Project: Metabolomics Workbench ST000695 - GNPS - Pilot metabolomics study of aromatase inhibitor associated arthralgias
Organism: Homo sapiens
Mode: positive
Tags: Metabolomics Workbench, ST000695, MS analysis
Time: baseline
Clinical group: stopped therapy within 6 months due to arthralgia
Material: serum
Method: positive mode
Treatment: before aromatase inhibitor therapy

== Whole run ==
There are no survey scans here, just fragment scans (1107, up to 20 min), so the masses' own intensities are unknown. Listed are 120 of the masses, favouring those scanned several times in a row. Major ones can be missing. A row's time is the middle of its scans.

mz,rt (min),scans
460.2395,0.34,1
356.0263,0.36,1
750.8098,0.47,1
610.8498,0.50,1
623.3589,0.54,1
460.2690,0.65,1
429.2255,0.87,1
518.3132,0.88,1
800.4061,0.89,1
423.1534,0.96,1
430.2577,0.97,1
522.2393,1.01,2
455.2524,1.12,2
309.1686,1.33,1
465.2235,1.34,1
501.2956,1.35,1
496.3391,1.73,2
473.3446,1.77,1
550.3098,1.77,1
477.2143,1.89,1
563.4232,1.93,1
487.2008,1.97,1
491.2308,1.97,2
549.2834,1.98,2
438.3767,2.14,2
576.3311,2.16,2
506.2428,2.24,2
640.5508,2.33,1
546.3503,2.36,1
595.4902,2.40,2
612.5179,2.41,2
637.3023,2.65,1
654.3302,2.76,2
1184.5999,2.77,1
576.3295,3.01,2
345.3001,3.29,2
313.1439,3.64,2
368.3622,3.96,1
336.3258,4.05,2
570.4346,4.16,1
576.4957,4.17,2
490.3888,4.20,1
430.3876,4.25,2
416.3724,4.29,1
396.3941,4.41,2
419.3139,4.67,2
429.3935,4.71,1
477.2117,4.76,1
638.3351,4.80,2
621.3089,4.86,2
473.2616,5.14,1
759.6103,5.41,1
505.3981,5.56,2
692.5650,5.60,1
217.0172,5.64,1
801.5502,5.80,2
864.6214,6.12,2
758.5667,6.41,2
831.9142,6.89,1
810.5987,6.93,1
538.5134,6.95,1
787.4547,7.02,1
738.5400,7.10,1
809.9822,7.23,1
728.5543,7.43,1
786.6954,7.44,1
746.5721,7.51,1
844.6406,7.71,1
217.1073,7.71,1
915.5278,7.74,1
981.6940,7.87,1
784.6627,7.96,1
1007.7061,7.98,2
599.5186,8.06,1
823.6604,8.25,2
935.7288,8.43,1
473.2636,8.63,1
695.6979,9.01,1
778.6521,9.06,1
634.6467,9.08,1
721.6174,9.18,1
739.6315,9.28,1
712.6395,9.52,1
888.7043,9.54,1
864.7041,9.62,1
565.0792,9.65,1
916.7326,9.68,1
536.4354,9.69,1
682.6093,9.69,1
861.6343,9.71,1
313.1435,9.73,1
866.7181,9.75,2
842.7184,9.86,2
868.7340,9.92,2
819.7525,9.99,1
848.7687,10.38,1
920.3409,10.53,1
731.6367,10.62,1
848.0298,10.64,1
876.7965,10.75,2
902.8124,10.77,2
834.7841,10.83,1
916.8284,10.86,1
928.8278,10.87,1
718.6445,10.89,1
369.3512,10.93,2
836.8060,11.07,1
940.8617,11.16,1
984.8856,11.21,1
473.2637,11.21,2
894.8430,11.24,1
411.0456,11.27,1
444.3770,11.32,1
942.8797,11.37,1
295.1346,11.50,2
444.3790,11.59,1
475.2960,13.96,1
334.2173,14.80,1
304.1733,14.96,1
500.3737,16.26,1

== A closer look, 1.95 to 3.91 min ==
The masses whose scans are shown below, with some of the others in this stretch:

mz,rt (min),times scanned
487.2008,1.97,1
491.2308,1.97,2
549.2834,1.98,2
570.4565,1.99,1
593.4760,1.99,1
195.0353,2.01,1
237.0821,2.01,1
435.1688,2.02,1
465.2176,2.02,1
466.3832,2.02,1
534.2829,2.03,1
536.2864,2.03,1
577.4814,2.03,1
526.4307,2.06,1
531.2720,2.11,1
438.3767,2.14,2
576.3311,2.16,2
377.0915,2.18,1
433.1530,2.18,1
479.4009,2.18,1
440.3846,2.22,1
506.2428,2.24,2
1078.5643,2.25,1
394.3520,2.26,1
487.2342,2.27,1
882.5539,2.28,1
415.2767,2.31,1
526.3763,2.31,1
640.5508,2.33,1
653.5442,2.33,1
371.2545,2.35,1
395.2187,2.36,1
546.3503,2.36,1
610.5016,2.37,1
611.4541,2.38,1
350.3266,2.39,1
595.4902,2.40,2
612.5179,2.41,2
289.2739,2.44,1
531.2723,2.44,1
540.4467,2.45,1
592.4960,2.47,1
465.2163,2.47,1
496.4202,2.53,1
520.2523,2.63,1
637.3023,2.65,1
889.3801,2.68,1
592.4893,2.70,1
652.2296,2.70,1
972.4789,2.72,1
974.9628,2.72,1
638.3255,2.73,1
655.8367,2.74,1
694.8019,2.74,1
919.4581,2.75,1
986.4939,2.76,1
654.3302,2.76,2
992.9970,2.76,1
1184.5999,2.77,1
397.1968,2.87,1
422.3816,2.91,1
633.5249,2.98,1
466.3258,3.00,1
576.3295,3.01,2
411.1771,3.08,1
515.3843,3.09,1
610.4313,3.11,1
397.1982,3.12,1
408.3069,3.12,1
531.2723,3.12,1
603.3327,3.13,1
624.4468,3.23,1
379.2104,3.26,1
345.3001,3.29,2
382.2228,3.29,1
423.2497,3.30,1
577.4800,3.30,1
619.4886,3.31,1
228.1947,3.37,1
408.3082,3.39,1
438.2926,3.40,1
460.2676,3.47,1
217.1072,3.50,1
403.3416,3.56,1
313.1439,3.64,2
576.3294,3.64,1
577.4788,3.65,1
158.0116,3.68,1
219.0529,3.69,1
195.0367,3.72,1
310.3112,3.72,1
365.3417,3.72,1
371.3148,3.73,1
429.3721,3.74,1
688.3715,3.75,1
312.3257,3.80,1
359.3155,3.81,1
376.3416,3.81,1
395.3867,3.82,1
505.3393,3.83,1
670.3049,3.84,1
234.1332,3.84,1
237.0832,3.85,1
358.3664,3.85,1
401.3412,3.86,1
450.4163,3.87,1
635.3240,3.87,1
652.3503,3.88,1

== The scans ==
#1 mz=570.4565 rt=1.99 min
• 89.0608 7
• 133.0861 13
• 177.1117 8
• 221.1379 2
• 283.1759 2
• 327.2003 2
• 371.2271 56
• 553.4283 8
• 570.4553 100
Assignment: C29H64NO9+; most likely C29H60O9 as [M+NH4]+. No structure assigned. Likely class: Organooxygen compounds.
Ranked candidates for C29H60O9 [M+NH4]+:
- CCCCCCCCCCCC(C)OCCOCCOCCOCCOCCOCCOCCOCCO, p=23%
- CCCCCCCCCCCCCOCCOCCOCCOCCOCCOCCOCCOCCO, p=6%
- CCCCCCC(CCCCCC)OCCOCCOCCOCCOCCOCCOCCOCCO (in silico), p=3%
- none of these, p=68%
Fragment ions:
- 89.0608: C4H9O2+
- 133.0861: C6H13O3+
- 177.1117: C8H17O4+
- 327.2003: C14H31O8+
- 371.2271: C16H35O9+
- 553.4283: C29H61O9+ (loss of NH3)
- 570.4553: precursor

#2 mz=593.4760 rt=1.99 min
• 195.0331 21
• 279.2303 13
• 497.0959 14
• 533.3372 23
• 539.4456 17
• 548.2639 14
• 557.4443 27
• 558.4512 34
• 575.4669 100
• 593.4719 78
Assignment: C36H65O6+; most likely C36H64O6 as [M+H]+. No structure assigned.

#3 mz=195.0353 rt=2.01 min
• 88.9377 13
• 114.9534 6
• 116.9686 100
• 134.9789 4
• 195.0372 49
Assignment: Likely inorganic or metal-containing ion.

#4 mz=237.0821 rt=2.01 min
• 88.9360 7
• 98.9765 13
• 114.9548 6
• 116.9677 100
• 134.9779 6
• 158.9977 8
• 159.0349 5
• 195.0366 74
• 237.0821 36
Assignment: Likely inorganic or metal-containing ion.

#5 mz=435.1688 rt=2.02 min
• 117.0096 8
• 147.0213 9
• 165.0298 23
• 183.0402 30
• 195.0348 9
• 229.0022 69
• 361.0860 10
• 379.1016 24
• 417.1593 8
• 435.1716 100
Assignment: C19H33O7P2+; most likely C19H32O7P2 as [M+H]+. No structure assigned.
Ranked candidates for C19H32O7P2 [M+H]+:
- CC(C)(C)c1ccc(OP2OCC(CO)(COP(O)O)CO2)c(C(C)(C)C)c1 (in silico), p=20%
- none of these, p=80%
Fragment ions:
- 147.0213: C5H8O3P+
- 165.0298: C5H10O4P+
- 229.0022: C5H11O6P2+
- 417.1593: C19H31O6P2+ (loss of H2O)
- 435.1716: precursor

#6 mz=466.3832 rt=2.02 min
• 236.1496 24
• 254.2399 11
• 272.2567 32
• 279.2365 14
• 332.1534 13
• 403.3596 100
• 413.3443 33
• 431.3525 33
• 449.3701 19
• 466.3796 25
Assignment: Ion formula C28H52NO4+; adduct and structure open. This scan alone may not settle the call.
Fragment ions:
- 272.2567: C16H34NO2+
- 403.3596: C27H47O2+ (loss of CH5NO2)
- 413.3443: C28H45O2+ (loss of 2 H2O + NH3)
- 431.3525: C28H47O3+ (loss of H2O + NH3)

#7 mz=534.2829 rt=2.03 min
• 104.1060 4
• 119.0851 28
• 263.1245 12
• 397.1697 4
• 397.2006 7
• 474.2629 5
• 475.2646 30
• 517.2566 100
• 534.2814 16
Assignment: Precursor loses NH3 to 517.2566. Low-mass fragments fit 119.0851 C9H11+. No formula scored well. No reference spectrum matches.

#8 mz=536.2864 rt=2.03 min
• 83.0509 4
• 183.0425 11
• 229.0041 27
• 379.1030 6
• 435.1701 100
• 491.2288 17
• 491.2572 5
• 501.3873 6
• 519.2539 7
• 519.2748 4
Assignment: Precursor loses C2H7N to 491.2288. Formula candidates: C25H48NO7P2+ 0.20. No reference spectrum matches.

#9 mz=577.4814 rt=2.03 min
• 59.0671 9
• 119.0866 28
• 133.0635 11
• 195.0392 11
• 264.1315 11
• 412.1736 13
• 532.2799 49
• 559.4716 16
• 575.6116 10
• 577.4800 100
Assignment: Best ion formula, uncertain: C36H65O5+.

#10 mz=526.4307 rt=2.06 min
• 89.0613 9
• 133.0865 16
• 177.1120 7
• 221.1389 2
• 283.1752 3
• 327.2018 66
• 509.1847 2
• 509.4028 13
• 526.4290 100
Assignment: C27H60NO8+; most likely C27H56O8 as [M+NH4]+. No structure assigned.
Fragment ions:
- 283.1752: C12H27O7+
- 327.2018: C14H31O8+
- 509.4028: C27H57O8+ (loss of NH3)
- 526.4290: precursor

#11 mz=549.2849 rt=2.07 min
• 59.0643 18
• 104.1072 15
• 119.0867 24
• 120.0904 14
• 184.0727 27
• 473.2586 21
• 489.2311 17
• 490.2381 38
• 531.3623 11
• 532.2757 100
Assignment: Low-mass fragments fit 119.0867 C9H11+, 104.1072 C5H14NO+. Possible markers: 104.1072 (choline). No formula scored well. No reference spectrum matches.

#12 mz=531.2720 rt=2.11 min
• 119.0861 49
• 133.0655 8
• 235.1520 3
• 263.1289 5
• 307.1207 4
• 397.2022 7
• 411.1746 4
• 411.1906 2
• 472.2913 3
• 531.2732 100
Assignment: Best ion formula, uncertain: C33H39O6+. Another ion of the same compound would help confirm this.
Fragment ions:
- 119.0861: C9H11+
- 133.0655: C9H9O+
- 235.1520: C11H23O5+
- 263.1289: C15H19O4+
- 397.2022: C24H29O5+
- 531.2732: precursor

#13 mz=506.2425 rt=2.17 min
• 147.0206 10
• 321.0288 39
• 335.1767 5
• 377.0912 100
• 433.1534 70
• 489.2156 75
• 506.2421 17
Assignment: C23H42NO7P2+; most likely C23H38O7P2 as [M+NH4]+. No structure assigned.
Ranked candidates for C23H38O7P2 [M+NH4]+:
- CC(C)(C)c1cc(C(C)(C)C)c(OP2OCC3(CO2)COP(=O)(O)OC3)c(C(C)(C)C)c1 (in silico), p=18%
- none of these, p=82%
Fragment ions:
- 147.0206: C5H8O3P+
- 321.0288: C11H15O7P2+
- 377.0912: C15H23O7P2+
- 433.1534: C19H31O7P2+ (loss of C4H11N)
- 489.2156: C23H39O7P2+ (loss of NH3)
- 506.2421: precursor

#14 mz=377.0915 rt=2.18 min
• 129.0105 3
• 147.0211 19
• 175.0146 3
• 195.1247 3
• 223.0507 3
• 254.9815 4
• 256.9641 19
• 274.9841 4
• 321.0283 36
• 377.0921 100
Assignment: Reads as iron adduct ion (FeC17H23NO5+).

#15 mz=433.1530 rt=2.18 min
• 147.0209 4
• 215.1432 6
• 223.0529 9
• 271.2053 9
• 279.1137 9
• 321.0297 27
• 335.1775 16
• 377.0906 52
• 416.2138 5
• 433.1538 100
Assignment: Precursor loses C4H8 to 377.0906, H3PO4 to 335.1775. No formula scored well. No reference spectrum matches.

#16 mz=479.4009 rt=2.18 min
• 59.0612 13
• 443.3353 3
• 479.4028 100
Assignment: Best ion formula, uncertain: C25H55N2O6+. Another ion of the same compound would help confirm this.
Fragment ions:
- 59.0612: C2H7N2+
- 479.4028: precursor

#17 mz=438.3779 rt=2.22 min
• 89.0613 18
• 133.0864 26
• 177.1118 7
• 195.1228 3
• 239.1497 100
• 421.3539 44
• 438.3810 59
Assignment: C23H52NO6+; most likely C23H48O6 as [M+NH4]+. No structure assigned.
Ranked candidates for C23H48O6 [M+NH4]+:
- 2-[2-[2-[2-(2-tridecoxyethoxy)ethoxy]ethoxy]ethoxy]ethanol, CCCCCCCCCCCCCOCCOCCOCCOCCOCCO, p=20%
- CCCCCCCCCCCC(C)OCCOCCOCCOCCOCCO (in silico), p=8%
- CC(C)CC(C)CCCC(C)CCOCCOCCOCCOCCOCCO, p=3%
- none of these, p=69%
Fragment ions:
- 239.1497: C10H23O6+
- 421.3539: C23H49O6+ (loss of NH3)
- 438.3810: precursor

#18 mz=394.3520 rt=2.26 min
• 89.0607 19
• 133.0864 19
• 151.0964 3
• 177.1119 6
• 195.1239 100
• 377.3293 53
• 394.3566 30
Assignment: C21H48NO5+; most likely C21H44O5 as [M+NH4]+. No structure assigned.
Ranked candidates for C21H44O5 [M+NH4]+:
- 2-[2-[2-(2-tridecoxyethoxy)ethoxy]ethoxy]ethanol, CCCCCCCCCCCCCOCCOCCOCCOCCO, p=26%
- 2-[2-[2-[2-(11-methyldodecoxy)ethoxy]ethoxy]ethoxy]ethanol, CC(C)CCCCCCCCCCOCCOCCOCCOCCO, p=3%
- none of these, p=71%
Fragment ions:
- 195.1239: C8H19O5+
- 394.3566: precursor

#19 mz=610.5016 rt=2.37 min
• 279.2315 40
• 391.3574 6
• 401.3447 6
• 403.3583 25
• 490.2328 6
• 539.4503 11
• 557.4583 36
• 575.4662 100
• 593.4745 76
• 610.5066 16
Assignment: C36H68NO6+; most likely C36H64O6 as [M+NH4]+. No structure assigned.
Fragment ions:
- 279.2315: C18H31O2+
- 391.3574: C26H47O2+
- 403.3583: C27H47O2+
- 557.4583: C36H61O4+ (loss of 2 H2O + NH3)
- 575.4662: C36H63O5+ (loss of H2O + NH3)
- 593.4745: C36H65O6+ (loss of NH3)
- 610.5066: precursor

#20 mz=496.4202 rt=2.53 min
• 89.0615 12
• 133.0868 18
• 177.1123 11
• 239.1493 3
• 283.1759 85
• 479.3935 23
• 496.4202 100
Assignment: C26H58NO7+; most likely C26H54O7 as [M+NH4]+. No structure assigned.
Fragment ions:
- 283.1759: C12H27O7+
- 479.3935: C26H55O7+ (loss of NH3)
- 496.4202: precursor

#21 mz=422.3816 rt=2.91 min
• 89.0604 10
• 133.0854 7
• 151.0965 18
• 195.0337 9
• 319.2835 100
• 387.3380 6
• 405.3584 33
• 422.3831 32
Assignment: C23H52NO5+; most likely C23H48O5 as [M+NH4]+. No structure assigned.
Fragment ions:
- 151.0965: C6H15O4+
- 319.2835: C18H39O4+
- 405.3584: C23H49O5+ (loss of NH3)
- 422.3831: precursor

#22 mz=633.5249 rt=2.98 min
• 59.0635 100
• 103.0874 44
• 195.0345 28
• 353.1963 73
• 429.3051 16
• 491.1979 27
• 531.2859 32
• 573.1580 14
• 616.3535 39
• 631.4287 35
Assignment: Low-mass fragments fit 103.0874 C4H11N2O+. No formula scored well. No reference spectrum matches.

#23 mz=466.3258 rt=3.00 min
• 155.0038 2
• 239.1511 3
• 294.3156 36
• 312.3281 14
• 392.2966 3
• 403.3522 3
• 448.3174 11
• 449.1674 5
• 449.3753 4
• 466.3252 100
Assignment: C23H49NO6P+; most likely C23H48NO6P as [M+H]+. No structure assigned.
Fragment ions:
- 294.3156: C20H40N+
- 312.3281: C20H42NO+
- 448.3174: C23H47NO5P+ (loss of H2O)
- 466.3252: precursor

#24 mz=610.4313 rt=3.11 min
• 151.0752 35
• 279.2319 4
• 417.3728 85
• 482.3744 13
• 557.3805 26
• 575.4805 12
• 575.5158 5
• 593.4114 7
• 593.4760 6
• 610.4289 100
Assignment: C34H60NO8+; most likely C34H56O8 as [M+NH4]+. No structure assigned.
Ranked candidates for C34H56O8 [M+NH4]+:
- Cc1c(OC2OC(C(=O)O)C(O)C(O)C2O)cc2c(c1C)OC(C)(CCCC(C)CCCC(C)CCCC(C)C)CC2 (in silico), p=19%
- none of these, p=81%
Fragment ions:
- 151.0752: C9H11O2+
- 279.2319: C18H31O2+
- 417.3728: C28H49O2+
- 557.3805: C34H53O6+ (loss of 2 H2O + NH3)
- 610.4289: precursor

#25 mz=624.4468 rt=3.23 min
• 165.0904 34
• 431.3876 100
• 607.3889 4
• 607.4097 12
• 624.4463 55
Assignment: C35H62NO8+; most likely C35H58O8 as [M+NH4]+. No structure assigned. Likely class: Prenol lipids.
Ranked candidates for C35H58O8 [M+NH4]+:
- Cc1c(C)c2c(c(C)c1OC1OC(C(=O)O)C(O)C(O)C1O)CCC(C)(CCCC(C)CCCC(C)CCCC(C)C)O2 (in silico), p=23%
- none of these, p=77%
Fragment ions:
- 165.0904: C10H13O2+
- 431.3876: C29H51O2+
- 624.4463: precursor

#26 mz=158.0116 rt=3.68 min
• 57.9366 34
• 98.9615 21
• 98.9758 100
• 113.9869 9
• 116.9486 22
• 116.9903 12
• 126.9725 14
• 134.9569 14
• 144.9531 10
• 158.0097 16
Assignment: Likely inorganic or metal-containing ion.

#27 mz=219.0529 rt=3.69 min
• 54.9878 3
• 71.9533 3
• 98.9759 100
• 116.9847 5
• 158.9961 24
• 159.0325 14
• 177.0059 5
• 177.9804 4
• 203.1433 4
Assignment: Likely metal adduct ion.

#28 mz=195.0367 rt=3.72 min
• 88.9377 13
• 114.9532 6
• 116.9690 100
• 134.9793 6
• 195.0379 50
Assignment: Likely inorganic or metal-containing ion.

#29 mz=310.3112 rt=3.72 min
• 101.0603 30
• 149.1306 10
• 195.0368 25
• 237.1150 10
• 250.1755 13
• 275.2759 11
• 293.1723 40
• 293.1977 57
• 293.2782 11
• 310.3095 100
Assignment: Best ion formula, uncertain: C20H40NO+. This scan alone may not settle the call. Much of the strong signal is not assigned to this ion.

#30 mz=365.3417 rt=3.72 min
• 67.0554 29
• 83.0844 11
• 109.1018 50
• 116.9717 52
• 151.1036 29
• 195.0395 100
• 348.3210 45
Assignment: Low-mass fragments fit 109.1018 C8H13+, 83.0844 C6H11+, 67.0554 C5H7+. No formula scored well. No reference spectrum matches.

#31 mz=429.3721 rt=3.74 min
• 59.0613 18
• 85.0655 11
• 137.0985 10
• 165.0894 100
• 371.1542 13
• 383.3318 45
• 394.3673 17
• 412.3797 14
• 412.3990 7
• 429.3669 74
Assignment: Precursor loses C2H6O to 383.3318. Low-mass fragments fit 85.0655 C5H9O+, 59.0613 C2H7N2+. No formula scored well. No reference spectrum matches.

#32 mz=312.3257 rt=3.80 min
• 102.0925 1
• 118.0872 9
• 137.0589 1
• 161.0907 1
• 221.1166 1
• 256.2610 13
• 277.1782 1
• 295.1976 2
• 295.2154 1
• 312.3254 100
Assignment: Low-mass fragments fit 102.0925 C5H12NO+. No formula scored well. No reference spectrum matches.

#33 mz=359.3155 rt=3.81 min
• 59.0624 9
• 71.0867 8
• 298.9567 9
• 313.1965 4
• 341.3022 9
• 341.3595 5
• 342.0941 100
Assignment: Ion formula C21H43O4+; adduct and structure open. This scan alone may not settle the call.

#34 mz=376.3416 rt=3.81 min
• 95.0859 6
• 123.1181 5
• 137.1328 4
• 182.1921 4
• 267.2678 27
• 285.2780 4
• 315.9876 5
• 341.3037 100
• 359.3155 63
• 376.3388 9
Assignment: C21H46NO4+; most likely C21H42O4 as [M+NH4]+. No structure assigned.
Fragment ions:
- 95.0859: C7H11+
- 137.1328: C10H17+
- 267.2678: C18H35O+
- 341.3037: C21H41O3+ (loss of H2O + NH3)
- 359.3155: C21H43O4+ (loss of NH3)
- 376.3388: precursor

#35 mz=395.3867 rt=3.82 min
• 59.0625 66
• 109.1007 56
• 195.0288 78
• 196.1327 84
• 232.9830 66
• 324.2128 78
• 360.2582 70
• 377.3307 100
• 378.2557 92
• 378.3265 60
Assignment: No formula scored well. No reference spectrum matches.

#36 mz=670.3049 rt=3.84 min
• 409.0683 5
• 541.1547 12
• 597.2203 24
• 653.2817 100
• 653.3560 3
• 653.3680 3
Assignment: Precursor loses NH3 to 653.2817. Formula candidates: C32H48NO14+ 0.52. The first would be C32H44O14 as [M+NH4]+. If C32H48NO14+: peaks explained: 653.2817 C32H45O14+, 597.2203 C28H37O14+, 541.1547 C24H29O14+. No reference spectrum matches.

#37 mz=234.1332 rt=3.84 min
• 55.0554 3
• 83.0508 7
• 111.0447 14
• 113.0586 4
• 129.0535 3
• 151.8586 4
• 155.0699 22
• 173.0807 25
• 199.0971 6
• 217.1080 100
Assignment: Ion formula C10H20NO5+; adduct and structure open.
Fragment ions:
- 111.0447: C6H7O2+
- 155.0699: C8H11O3+
- 173.0807: C8H13O4+ (loss of C2H7NO)
- 199.0971: C10H15O4+ (loss of H2O + NH3)
- 217.1080: C10H17O5+ (loss of NH3)

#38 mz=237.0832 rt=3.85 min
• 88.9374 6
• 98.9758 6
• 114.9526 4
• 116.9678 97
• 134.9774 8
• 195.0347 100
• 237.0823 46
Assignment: Likely inorganic or metal-containing ion.

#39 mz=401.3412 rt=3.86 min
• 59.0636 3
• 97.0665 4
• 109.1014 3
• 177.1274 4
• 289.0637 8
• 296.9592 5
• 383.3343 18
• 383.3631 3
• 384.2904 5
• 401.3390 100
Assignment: Ion formula C27H45O2+; adduct and structure open.

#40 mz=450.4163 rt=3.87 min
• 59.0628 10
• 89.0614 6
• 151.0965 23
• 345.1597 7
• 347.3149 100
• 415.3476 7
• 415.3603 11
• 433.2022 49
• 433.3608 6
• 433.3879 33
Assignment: C25H56NO5+; most likely C25H52O5 as [M+NH4]+. No structure assigned.
Fragment ions:
- 151.0965: C6H15O4+
- 347.3149: C20H43O4+
- 433.3879: C25H53O5+ (loss of NH3)

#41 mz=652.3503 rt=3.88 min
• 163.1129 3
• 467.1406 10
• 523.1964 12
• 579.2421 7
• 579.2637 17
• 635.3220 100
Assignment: Best ion formula, uncertain: C34H56NO7P2+.
Fragment ions:
- 467.1406: C22H29O7P2+
- 523.1964: C26H37O7P2+
- 579.2637: C30H45O7P2+ (loss of C4H11N)
- 635.3220: C34H53O7P2+ (loss of NH3)

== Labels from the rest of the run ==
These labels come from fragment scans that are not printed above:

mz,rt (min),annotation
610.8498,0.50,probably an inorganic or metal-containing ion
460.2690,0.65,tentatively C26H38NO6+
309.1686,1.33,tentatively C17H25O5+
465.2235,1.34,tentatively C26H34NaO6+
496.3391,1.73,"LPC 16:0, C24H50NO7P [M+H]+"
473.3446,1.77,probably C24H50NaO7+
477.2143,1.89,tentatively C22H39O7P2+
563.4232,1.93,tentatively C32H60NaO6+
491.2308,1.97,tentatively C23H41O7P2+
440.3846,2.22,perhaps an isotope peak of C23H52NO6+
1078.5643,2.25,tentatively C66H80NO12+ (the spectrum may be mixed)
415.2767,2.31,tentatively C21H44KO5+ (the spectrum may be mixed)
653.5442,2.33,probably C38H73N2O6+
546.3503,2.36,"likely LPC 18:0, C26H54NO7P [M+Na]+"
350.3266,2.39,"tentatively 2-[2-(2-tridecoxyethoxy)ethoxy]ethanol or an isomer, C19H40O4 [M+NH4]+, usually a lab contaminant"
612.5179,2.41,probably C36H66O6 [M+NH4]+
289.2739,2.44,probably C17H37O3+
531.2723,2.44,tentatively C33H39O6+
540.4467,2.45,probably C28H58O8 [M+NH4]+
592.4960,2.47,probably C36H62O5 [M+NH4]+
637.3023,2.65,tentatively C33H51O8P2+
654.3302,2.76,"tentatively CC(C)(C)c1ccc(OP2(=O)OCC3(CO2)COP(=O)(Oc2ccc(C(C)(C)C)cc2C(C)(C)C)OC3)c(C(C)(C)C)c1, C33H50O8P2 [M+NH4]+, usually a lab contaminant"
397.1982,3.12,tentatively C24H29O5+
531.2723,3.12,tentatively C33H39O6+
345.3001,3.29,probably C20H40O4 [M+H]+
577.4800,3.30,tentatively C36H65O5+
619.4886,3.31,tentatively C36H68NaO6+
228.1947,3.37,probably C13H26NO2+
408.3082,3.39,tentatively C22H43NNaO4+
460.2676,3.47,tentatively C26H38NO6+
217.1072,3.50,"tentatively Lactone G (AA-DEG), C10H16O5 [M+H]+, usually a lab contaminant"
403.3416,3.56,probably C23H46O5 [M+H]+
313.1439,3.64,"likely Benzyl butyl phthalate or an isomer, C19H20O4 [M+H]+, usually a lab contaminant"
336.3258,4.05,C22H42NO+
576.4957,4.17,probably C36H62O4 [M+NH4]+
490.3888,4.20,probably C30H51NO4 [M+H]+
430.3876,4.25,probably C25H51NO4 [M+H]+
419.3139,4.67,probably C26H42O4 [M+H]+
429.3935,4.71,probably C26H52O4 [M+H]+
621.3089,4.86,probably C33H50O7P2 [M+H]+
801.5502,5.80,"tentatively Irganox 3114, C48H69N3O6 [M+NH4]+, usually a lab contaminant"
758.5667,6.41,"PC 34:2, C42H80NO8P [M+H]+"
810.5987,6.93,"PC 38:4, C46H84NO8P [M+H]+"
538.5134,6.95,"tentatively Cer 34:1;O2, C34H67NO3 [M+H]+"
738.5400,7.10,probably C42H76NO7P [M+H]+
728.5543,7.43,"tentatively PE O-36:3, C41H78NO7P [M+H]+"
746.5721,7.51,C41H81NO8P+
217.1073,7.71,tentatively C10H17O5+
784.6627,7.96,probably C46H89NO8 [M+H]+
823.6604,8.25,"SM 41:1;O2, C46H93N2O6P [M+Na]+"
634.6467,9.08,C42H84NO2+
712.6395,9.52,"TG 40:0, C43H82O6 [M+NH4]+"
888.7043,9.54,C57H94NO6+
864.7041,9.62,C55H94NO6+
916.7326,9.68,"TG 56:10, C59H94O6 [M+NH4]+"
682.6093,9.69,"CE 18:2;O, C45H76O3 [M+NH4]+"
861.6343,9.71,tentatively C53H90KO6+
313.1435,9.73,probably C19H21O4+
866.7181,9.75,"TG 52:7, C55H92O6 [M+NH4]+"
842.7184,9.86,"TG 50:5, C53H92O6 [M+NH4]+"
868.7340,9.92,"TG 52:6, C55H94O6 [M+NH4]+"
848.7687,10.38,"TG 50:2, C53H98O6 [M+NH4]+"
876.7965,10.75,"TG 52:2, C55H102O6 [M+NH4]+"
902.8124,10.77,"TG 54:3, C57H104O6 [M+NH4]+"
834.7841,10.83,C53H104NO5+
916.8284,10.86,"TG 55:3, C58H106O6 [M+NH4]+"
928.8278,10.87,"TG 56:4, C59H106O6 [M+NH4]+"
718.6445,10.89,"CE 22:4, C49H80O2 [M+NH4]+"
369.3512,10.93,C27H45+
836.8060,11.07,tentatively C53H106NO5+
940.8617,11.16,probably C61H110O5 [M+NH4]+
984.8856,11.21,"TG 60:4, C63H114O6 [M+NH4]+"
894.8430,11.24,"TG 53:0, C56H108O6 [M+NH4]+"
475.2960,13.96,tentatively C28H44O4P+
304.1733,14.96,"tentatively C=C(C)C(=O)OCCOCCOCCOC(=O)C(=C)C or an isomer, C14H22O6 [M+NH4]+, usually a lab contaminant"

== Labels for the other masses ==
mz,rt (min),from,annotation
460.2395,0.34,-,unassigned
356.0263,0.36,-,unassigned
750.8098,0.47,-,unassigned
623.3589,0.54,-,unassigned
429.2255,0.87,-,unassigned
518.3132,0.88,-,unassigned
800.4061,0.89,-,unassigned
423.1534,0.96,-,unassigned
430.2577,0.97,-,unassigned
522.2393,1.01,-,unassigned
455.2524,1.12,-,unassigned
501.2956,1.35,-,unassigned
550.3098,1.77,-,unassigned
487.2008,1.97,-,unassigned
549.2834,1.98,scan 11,unassigned
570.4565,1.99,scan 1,probably C29H60O9 [M+NH4]+
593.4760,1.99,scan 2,probably C36H64O6 [M+H]+
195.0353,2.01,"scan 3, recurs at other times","probably an inorganic or metal-containing ion (perhaps background, or a peak's tail)"
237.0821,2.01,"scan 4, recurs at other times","probably an inorganic or metal-containing ion (perhaps background, or a peak's tail)"
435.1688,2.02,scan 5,probably C19H32O7P2 [M+H]+
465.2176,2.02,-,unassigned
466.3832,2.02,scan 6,probably C28H52NO4+
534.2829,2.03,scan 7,unassigned
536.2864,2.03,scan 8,unassigned
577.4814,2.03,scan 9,tentatively C36H65O5+
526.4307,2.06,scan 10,probably C27H56O8 [M+NH4]+
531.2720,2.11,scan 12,tentatively C33H39O6+
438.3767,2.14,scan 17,probably C23H48O6 [M+NH4]+
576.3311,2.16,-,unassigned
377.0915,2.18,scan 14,probably an iron adduct ion
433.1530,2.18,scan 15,unassigned
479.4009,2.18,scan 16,tentatively C25H55N2O6+
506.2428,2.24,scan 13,probably C23H38O7P2 [M+NH4]+
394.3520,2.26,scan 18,probably C21H44O5 [M+NH4]+
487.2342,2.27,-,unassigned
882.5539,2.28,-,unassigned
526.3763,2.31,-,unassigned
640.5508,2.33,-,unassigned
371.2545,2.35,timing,"probably [M+K]+ of the molecule that gives 350.3266 (tentatively 2-[2-(2-tridecoxyethoxy)ethoxy]ethanol or an isomer), usually a lab contaminant"
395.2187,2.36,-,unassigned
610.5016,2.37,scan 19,probably C36H64O6 [M+NH4]+
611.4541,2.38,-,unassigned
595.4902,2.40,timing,probably [M+H]+ of the molecule that gives 612.5179 (C36H66O6)
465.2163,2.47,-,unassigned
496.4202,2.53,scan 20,probably C26H54O7 [M+NH4]+
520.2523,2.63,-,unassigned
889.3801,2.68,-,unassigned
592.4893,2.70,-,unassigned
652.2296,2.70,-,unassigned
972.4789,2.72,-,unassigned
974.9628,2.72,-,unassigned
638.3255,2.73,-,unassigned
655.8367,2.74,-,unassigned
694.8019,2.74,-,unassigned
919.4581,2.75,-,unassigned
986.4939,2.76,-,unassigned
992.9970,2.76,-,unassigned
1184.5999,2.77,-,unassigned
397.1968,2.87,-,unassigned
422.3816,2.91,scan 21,probably C23H48O5 [M+NH4]+
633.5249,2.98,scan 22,unassigned
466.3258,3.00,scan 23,probably C23H48NO6P [M+H]+
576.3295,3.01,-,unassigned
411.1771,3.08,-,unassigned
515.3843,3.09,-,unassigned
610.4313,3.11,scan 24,probably C34H56O8 [M+NH4]+
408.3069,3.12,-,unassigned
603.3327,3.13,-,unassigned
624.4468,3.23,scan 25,probably C35H58O8 [M+NH4]+
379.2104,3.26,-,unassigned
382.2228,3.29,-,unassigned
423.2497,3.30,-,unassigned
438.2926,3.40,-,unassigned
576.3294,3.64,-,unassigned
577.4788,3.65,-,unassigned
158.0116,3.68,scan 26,probably an inorganic or metal-containing ion
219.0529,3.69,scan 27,probably a metal adduct ion
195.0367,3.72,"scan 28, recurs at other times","probably an inorganic or metal-containing ion (perhaps background, or a peak's tail)"
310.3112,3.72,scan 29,tentatively C20H40NO+ (the spectrum may be mixed)
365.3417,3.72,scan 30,unassigned
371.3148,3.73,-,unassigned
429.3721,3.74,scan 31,unassigned
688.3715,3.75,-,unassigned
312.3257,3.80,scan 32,unassigned
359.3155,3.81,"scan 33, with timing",probably [M+H]+ of the molecule that gives 376.3416 (C21H42O4)
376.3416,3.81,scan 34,probably C21H42O4 [M+NH4]+
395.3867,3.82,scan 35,unassigned
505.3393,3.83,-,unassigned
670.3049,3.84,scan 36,unassigned
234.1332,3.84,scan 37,C10H20NO5+
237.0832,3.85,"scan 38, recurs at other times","probably an inorganic or metal-containing ion (perhaps background, or a peak's tail)"
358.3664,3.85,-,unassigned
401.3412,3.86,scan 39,probably C27H45O2+
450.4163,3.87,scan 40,probably C25H52O5 [M+NH4]+
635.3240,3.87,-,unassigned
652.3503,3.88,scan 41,tentatively C34H56NO7P2+
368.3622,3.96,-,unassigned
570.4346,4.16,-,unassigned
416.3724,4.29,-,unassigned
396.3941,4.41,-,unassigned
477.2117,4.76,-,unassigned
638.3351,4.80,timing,probably [M+NH4]+ of the molecule that gives 621.3089 (C33H50O7P2)
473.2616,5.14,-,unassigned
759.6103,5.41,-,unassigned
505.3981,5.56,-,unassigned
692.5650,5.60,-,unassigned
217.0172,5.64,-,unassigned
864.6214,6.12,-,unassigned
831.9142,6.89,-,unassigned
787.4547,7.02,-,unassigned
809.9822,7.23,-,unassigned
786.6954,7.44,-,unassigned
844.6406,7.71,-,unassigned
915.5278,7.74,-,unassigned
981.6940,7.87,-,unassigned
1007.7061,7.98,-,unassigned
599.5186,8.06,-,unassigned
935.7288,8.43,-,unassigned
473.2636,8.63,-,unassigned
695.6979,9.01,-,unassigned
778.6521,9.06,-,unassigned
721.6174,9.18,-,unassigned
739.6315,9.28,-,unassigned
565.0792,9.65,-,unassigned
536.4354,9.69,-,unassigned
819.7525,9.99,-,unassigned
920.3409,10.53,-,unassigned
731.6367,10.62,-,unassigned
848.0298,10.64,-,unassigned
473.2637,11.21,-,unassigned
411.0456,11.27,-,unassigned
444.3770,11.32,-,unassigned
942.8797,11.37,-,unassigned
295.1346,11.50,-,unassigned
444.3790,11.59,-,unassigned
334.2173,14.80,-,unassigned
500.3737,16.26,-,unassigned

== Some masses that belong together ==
- At 2.39 min, 2 masses probably come from one molecule, tentatively 2-[2-(2-tridecoxyethoxy)ethoxy]ethanol or an isomer (C19H40O4), usually a lab contaminant: 350.3266 [M+NH4]+ and 371.2545 [M+K]+.
- At 2.41 min, 2 masses probably come from one molecule, C36H66O6: 612.5179 [M+NH4]+ and 595.4902 [M+H]+.
- At 3.81 min, 2 masses probably come from one molecule, C21H42O4: 376.3416 [M+NH4]+ and 359.3155 [M+H]+.
- At 4.86 min, 2 masses probably come from one molecule, C33H50O7P2: 621.3089 [M+H]+ and 638.3351 [M+NH4]+.